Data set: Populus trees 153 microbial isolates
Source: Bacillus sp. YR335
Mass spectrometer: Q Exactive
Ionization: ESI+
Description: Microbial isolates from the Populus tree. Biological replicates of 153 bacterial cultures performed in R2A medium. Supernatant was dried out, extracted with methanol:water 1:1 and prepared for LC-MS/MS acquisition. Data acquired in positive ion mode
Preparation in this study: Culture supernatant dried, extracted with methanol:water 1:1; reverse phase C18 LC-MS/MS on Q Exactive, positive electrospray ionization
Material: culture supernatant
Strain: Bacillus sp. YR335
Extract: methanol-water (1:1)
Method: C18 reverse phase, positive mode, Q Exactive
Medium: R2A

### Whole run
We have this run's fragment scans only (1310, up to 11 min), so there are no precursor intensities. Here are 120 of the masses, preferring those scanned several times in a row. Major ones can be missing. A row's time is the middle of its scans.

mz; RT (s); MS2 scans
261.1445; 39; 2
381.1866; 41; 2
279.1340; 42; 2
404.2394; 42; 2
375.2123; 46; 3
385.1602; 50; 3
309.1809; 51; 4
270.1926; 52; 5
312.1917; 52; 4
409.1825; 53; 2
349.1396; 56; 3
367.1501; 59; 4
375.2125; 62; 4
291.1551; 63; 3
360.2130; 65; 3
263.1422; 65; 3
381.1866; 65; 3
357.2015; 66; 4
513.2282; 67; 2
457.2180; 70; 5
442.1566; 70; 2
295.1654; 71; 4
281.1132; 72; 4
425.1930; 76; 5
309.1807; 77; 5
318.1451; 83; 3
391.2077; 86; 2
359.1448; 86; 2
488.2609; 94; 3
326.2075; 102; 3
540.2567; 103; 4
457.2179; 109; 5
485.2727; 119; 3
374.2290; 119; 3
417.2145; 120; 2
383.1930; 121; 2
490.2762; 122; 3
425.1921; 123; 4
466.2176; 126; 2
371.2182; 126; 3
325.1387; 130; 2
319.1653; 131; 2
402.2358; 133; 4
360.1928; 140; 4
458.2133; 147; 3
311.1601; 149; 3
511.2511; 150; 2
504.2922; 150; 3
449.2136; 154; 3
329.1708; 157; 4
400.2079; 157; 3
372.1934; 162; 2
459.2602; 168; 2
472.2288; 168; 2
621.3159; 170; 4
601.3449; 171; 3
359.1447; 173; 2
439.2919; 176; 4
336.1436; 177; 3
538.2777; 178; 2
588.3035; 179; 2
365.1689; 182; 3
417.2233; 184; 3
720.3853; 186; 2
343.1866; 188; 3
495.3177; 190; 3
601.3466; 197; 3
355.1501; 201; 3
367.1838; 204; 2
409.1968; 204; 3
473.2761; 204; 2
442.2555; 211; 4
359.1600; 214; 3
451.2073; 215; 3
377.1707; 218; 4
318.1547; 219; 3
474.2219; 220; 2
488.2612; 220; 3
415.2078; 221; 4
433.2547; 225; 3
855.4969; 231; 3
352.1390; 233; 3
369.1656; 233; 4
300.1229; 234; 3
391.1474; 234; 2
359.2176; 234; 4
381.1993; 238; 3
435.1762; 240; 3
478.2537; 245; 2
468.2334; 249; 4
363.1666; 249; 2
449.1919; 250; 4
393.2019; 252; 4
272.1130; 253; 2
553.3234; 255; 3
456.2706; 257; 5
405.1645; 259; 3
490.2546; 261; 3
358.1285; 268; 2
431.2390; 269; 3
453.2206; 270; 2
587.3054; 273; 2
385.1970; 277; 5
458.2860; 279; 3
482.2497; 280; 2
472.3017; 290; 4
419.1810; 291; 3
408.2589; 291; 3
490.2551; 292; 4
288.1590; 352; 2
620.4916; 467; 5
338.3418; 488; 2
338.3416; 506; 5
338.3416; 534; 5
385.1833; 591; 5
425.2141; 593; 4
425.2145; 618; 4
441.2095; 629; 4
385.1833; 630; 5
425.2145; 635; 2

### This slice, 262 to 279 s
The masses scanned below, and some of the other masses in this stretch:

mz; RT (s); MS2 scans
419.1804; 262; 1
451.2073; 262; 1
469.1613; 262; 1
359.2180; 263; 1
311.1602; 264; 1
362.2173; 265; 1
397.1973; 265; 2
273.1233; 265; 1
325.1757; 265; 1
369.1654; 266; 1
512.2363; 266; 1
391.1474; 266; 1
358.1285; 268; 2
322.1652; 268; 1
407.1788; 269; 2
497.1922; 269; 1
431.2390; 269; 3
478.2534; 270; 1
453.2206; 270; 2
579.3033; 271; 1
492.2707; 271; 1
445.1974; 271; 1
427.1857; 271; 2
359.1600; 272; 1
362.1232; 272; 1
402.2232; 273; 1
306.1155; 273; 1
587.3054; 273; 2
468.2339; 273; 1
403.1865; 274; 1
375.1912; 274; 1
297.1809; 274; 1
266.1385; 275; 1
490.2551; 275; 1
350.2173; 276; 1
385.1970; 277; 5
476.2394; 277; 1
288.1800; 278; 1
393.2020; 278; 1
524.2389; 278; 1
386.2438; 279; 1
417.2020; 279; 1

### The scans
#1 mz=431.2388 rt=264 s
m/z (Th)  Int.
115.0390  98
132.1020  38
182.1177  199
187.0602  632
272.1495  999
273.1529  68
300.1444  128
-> Ion C20H35N2O8+, likely [M+H]+ of C20H34N2O8; structure open. Estimated probability 0.74.
Peak formulas, by exact mass:
300.1444 = C14H22NO6+
272.1495 = C13H22NO5+
187.0602 = C8H11O5+
182.1177 = C10H16NO2+
115.0390 = C5H7O3+

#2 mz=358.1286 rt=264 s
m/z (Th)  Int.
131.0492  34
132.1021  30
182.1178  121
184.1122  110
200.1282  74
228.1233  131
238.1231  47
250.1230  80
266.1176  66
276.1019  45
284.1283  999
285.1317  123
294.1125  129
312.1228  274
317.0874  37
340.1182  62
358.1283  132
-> Ion C19H20NO6+, likely [M+H]+ of C19H19NO6; structure open. Estimated probability 0.96.
Peak formulas, by exact mass:
358.1283 = C19H20NO6+ (precursor)
340.1182 = C19H18NO5+ (H2O lost)
312.1228 = C18H18NO4+ (CH2O2 lost)
294.1125 = C18H16NO3+ (CH2O2 + H2O lost)
284.1283 = C17H18NO3+ (C2H2O3 lost)
276.1019 = C18H14NO2+
266.1176 = C17H16NO2+ (C2H4O4 lost)
250.1230 = C17H16NO+
238.1231 = C16H16NO+
184.1122 = C13H14N+

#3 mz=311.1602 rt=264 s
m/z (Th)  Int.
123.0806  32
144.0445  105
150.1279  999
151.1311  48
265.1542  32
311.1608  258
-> Tentative composition C15H23N2O5+. May be an in-source fragment. Estimated probability 0.83.
Peak formulas, by exact mass:
311.1608 = C15H23N2O5+ (precursor)
150.1279 = C10H16N+
144.0445 = C9H6NO+

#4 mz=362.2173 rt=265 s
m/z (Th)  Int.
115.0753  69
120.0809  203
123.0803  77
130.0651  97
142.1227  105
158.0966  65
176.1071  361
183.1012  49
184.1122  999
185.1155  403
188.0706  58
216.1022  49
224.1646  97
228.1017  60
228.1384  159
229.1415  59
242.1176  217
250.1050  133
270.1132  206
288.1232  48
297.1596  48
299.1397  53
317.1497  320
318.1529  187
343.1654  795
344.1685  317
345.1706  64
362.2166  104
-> Tentative composition C17H32NO7+. A better scan would help confirm this.

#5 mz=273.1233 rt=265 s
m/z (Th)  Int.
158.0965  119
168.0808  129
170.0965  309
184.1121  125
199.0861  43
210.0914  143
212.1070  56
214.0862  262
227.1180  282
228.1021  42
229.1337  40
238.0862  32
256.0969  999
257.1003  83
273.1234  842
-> Ion C15H17N2O3+, likely [M+H]+ of C15H16N2O3; structure open. Estimated probability 0.98.
Peak formulas, by exact mass:
273.1234 = C15H17N2O3+ (precursor)
256.0969 = C15H14NO3+ (NH3 lost)
228.1021 = C14H14NO2+ (CH3NO lost)
227.1180 = C14H15N2O+ (CH2O2 lost)
214.0862 = C13H12NO2+ (C2H5NO lost)
212.1070 = C14H14NO+ (CH3NO2 lost)
210.0914 = C14H12NO+ (CH5NO2 lost)
199.0861 = C12H11N2O+ (C3H6O2 lost)
184.1121 = C13H14N+ (C2H3NO3 lost)
170.0965 = C12H12N+
168.0808 = C12H10N+
158.0965 = C11H12N+

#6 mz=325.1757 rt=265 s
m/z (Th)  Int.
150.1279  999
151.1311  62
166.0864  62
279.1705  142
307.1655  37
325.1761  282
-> Composition C16H25N2O5+; not identified further. Estimated probability 0.97. Likely class: Carboxylic acids and derivatives. May be an in-source fragment.
Peak formulas, by exact mass:
325.1761 = C16H25N2O5+ (precursor)
279.1705 = C15H23N2O3+ (CH2O2 lost)
166.0864 = C9H12NO2+
150.1279 = C10H16N+

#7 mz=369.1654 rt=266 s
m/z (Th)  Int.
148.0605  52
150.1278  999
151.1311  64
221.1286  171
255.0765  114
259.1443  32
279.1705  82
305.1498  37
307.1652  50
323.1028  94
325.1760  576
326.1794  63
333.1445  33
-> Composition C17H25N2O7+; not identified further. This ion alone may not settle the call. Estimated probability 0.95.
Peak formulas, by exact mass:
325.1760 = C16H25N2O5+ (CO2 lost)
307.1652 = C16H23N2O4+ (CH2O3 lost)
279.1705 = C15H23N2O3+ (C2H2O4 lost)
255.0765 = C14H11N2O3+
221.1286 = C12H17N2O2+
150.1278 = C10H16N+
148.0605 = C5H10NO4+

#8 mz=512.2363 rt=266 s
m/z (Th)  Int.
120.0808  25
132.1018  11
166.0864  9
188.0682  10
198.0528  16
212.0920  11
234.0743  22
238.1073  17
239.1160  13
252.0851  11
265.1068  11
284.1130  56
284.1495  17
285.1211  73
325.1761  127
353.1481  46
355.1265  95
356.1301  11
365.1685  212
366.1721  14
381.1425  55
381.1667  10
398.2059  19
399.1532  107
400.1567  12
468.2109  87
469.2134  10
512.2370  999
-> Ion C25H35N3NaO7+, likely [M+Na]+ of C25H35N3O7; structure open. This ion alone may not settle the call. Estimated probability 0.71.
Peak formulas, by exact mass:
512.2370 = C25H35N3NaO7+ (precursor)
468.2109 = C23H31N3NaO6+ (C2H4O lost)
399.1532 = C19H24N2NaO6+
398.2059 = C20H29N3NaO4+
381.1425 = C19H22N2NaO5+
365.1685 = C16H26N2NaO6+
355.1265 = C17H20N2NaO5+
353.1481 = C18H22N2NaO4+
325.1761 = C16H25N2O5+
285.1211 = C14H18N2NaO3+
284.1495 = C14H22NO5+
284.1130 = C13H18NO6+
265.1068 = C14H17O5+
252.0851 = C10H15NNaO5+
239.1160 = C13H16N2NaO+
238.1073 = C12H16NO4+
234.0743 = C10H13NNaO4+
212.0920 = C10H14NO4+
198.0528 = C10H9NNaO2+
188.0682 = C9H11NNaO2+
166.0864 = C9H12NO2+
132.1018 = C6H14NO2+

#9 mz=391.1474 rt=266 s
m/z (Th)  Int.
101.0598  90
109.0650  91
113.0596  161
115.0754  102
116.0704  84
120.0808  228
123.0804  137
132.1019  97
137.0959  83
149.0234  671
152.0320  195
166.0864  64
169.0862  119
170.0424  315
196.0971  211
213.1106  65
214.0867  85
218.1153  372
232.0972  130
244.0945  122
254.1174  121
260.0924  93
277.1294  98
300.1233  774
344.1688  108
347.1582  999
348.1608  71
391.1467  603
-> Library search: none. No formula scored well. Neutral losses: CO2 to 347.1582. Small ions: 137.0959 C9H13O+, 132.1019 C6H14NO2+, 123.0804 C8H11O+, 116.0704 C5H10NO2+, 115.0754 C6H11O2+, 113.0596 C6H9O2+, 109.0650 C7H9O+, 101.0598 C5H9O2+.

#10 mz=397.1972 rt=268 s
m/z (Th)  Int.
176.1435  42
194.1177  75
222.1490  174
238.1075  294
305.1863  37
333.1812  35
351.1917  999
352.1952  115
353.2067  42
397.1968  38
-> Ion C19H29N2O7+; neutral C19H28N2O7, RDBE 7; structure open.
Peak formulas, by exact mass:
397.1968 = C19H29N2O7+ (precursor)
353.2067 = C18H29N2O5+ (CO2 lost)
351.1917 = C18H27N2O5+ (CH2O2 lost)
238.1075 = C12H16NO4+
222.1490 = C13H20NO2+
194.1177 = C11H16NO2+
176.1435 = C12H18N+

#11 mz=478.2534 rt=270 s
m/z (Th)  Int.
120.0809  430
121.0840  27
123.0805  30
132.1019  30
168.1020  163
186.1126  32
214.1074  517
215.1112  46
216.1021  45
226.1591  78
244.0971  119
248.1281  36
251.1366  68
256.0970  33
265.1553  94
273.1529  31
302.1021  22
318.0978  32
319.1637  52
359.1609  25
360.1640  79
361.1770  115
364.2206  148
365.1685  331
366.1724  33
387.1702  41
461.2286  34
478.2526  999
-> Ion C22H37N3NaO7+, likely [M+Na]+ of C22H37N3O7; structure open. Estimated probability 0.80. Likely class: Carboxylic acids and derivatives. This ion alone may not settle the call.
Peak formulas, by exact mass:
478.2526 = C22H37N3NaO7+ (precursor)
365.1685 = C16H26N2NaO6+
364.2206 = C17H31N3NaO4+
361.1770 = C19H25N2O5+
359.1609 = C19H23N2O5+
319.1637 = C15H24N2NaO4+
265.1553 = C14H21N2O3+
256.0970 = C15H14NO3+
251.1366 = C11H20N2NaO3+
248.1281 = C14H18NO3+
244.0971 = C14H14NO3+
226.1591 = C16H20N+
216.1021 = C13H14NO2+
214.1074 = C10H16NO4+
186.1126 = C9H16NO3+
168.1020 = C9H14NO2+
132.1019 = C6H14NO2+
123.0805 = C8H11O+

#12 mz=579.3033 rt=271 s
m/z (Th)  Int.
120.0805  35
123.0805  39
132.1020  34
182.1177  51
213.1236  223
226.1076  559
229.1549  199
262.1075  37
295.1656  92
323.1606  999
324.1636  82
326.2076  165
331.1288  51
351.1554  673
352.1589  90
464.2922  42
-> Ion C28H43N4O9+, likely [M+H]+ of C28H42N4O9; structure open. Estimated probability 0.77.
Peak formulas, by exact mass:
351.1554 = C17H23N2O6+
331.1288 = C17H19N2O5+
326.2076 = C16H28N3O4+
323.1606 = C16H23N2O5+
295.1656 = C15H23N2O4+
229.1549 = C11H21N2O3+
226.1076 = C11H16NO4+
213.1236 = C10H17N2O3+
182.1177 = C10H16NO2+

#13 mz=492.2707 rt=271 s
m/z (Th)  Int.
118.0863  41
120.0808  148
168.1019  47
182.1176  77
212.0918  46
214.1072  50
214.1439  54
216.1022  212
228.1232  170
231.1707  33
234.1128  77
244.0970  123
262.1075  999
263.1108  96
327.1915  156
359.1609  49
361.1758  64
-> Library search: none. Tentative formulas, best first: C25H38N3O7+, score 0.42.

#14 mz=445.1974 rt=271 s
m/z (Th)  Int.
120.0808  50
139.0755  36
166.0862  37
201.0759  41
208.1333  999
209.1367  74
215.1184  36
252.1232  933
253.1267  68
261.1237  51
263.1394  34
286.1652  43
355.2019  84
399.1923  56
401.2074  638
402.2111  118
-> Ion C23H29N2O7+, likely [M+H]+ of C23H28N2O7; structure open. Estimated probability 0.94. Likely class: Carboxylic acids and derivatives.
Peak formulas, by exact mass:
401.2074 = C22H29N2O5+ (CO2 lost)
399.1923 = C22H27N2O5+ (CH2O2 lost)
355.2019 = C21H27N2O3+ (C2H2O4 lost)
286.1652 = C14H24NO5+
261.1237 = C14H17N2O3+
252.1232 = C13H18NO4+
208.1333 = C12H18NO2+
201.0759 = C9H13O5+

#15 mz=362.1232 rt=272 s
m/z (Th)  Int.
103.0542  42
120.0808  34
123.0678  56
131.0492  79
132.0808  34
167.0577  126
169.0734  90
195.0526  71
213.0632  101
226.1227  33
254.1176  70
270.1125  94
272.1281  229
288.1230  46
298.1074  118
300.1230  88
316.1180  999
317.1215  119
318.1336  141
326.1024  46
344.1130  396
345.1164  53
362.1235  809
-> Composition C18H20NO7+; not identified further. Estimated probability 1.00.
Peak formulas, by exact mass:
362.1235 = C18H20NO7+ (precursor)
344.1130 = C18H18NO6+ (H2O lost)
326.1024 = C18H16NO5+ (2 H2O lost)
318.1336 = C17H20NO5+ (CO2 lost)
316.1180 = C17H18NO5+ (CH2O2 lost)
300.1230 = C17H18NO4+ (CH2O3 lost)
298.1074 = C17H16NO4+ (CH2O2 + H2O lost)
288.1230 = C16H18NO4+ (C2H2O3 lost)
272.1281 = C16H18NO3+ (C2H2O4 lost)
270.1125 = C16H16NO3+ (C2H4O4 lost)
254.1176 = C16H16NO2+
213.0632 = C9H11NO5+•
167.0577 = C8H9NO3+•
131.0492 = C9H7O+
103.0542 = C8H7+

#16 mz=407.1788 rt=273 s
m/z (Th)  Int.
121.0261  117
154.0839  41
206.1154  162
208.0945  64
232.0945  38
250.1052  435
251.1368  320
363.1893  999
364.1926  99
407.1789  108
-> Ion C18H28N2NaO7+, likely [M+Na]+ of C18H28N2O7; structure open. Estimated probability 0.84.
Peak formulas, by exact mass:
407.1789 = C18H28N2NaO7+ (precursor)
363.1893 = C17H28N2NaO5+ (CO2 lost)
251.1368 = C11H20N2NaO3+
250.1052 = C11H17NNaO4+
208.0945 = C9H15NNaO3+
206.1154 = C10H17NNaO2+
154.0839 = C6H13NNaO2+
121.0261 = C5H6NaO2+

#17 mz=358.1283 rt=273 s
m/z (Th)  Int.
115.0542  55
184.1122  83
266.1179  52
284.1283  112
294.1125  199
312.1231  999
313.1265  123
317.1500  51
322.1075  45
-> Ion C19H20NO6+, likely [M+H]+ of C19H19NO6; structure open. Estimated probability 0.91.
Peak formulas, by exact mass:
322.1075 = C19H16NO4+ (2 H2O lost)
312.1231 = C18H18NO4+ (CH2O2 lost)
294.1125 = C18H16NO3+ (CH2O2 + H2O lost)
284.1283 = C17H18NO3+ (C2H2O3 lost)
266.1179 = C17H16NO2+ (C2H4O4 lost)
184.1122 = C13H14N+
115.0542 = C9H7+

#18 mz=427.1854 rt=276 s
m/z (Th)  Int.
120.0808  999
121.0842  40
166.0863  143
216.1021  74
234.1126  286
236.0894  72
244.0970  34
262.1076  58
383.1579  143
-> Ion C23H27N2O6+, likely [M+H]+ of C23H26N2O6; structure open. Estimated probability 0.99. Likely class: Carboxylic acids and derivatives.
Peak formulas, by exact mass:
262.1076 = C14H16NO4+
234.1126 = C13H16NO3+
216.1021 = C13H14NO2+
166.0863 = C9H12NO2+

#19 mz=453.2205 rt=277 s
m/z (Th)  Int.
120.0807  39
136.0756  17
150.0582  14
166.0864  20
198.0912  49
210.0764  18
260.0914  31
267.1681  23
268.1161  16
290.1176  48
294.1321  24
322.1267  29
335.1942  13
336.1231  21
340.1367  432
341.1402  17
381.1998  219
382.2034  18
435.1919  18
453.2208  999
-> This mass peaks at the same time as that of scan 1, and together they fit one molecule, C20H34N2O8, as [M+H]+ there and [M+Na]+ here. So this ion is probably C20H34N2NaO8+.
Peak formulas, by exact mass:
453.2208 = C20H34N2NaO8+ (precursor)
381.1998 = C17H30N2NaO6+ (C3H4O2 lost)
340.1367 = C14H23NNaO7+
322.1267 = C14H21NNaO6+
294.1321 = C13H21NNaO5+
267.1681 = C12H24N2NaO3+
210.0764 = C10H12NO4+
198.0912 = C13H12NO+
166.0864 = C9H12NO2+

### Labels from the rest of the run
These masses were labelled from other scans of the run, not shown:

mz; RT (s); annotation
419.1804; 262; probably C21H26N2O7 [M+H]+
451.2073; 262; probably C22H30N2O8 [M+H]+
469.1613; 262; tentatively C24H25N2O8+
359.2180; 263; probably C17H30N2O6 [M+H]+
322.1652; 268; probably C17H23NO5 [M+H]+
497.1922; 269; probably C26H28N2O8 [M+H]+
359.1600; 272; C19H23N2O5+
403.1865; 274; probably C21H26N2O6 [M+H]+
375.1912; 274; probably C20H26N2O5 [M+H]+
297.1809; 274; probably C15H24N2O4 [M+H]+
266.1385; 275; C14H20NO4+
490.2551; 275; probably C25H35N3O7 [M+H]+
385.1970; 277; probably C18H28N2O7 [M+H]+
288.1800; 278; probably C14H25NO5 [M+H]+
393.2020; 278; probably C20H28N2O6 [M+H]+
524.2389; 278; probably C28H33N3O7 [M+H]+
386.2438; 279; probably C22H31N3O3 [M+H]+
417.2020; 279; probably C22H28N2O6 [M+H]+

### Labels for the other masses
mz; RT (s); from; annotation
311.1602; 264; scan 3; tentatively C15H23N2O5+
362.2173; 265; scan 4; tentatively C17H32NO7+
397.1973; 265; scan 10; C19H29N2O7+
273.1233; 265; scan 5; probably C15H16N2O3 [M+H]+
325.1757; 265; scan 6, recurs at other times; C16H25N2O5+ (perhaps background, or a peak's tail)
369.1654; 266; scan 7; probably C17H25N2O7+
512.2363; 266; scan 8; probably C25H35N3O7 [M+Na]+
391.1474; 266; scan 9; unknown
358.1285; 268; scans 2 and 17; probably C19H19NO6 [M+H]+
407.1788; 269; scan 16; probably C18H28N2O7 [M+Na]+
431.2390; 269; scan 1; probably C20H34N2O8 [M+H]+
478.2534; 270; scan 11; probably C22H37N3O7 [M+Na]+
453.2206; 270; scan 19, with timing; probably [M+Na]+ of the molecule that gives 431.2390 (C20H34N2O8)
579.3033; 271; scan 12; probably C28H42N4O9 [M+H]+
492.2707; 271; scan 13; unknown
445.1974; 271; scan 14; probably C23H28N2O7 [M+H]+
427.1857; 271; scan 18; probably C23H26N2O6 [M+H]+
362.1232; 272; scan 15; C18H20NO7+
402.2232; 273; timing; probably [M+NH4]+ of the molecule that gives 407.1788 (C18H28N2O7)
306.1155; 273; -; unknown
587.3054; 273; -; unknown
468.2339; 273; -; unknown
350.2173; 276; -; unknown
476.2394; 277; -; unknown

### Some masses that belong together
- At 269 s, 2 masses probably come from one molecule, C18H28N2O7: 407.1788 [M+Na]+ and 402.2232 [M+NH4]+.
- At 269 s, 2 masses probably come from one molecule, C20H34N2O8: 431.2390 [M+H]+ and 453.2206 [M+Na]+.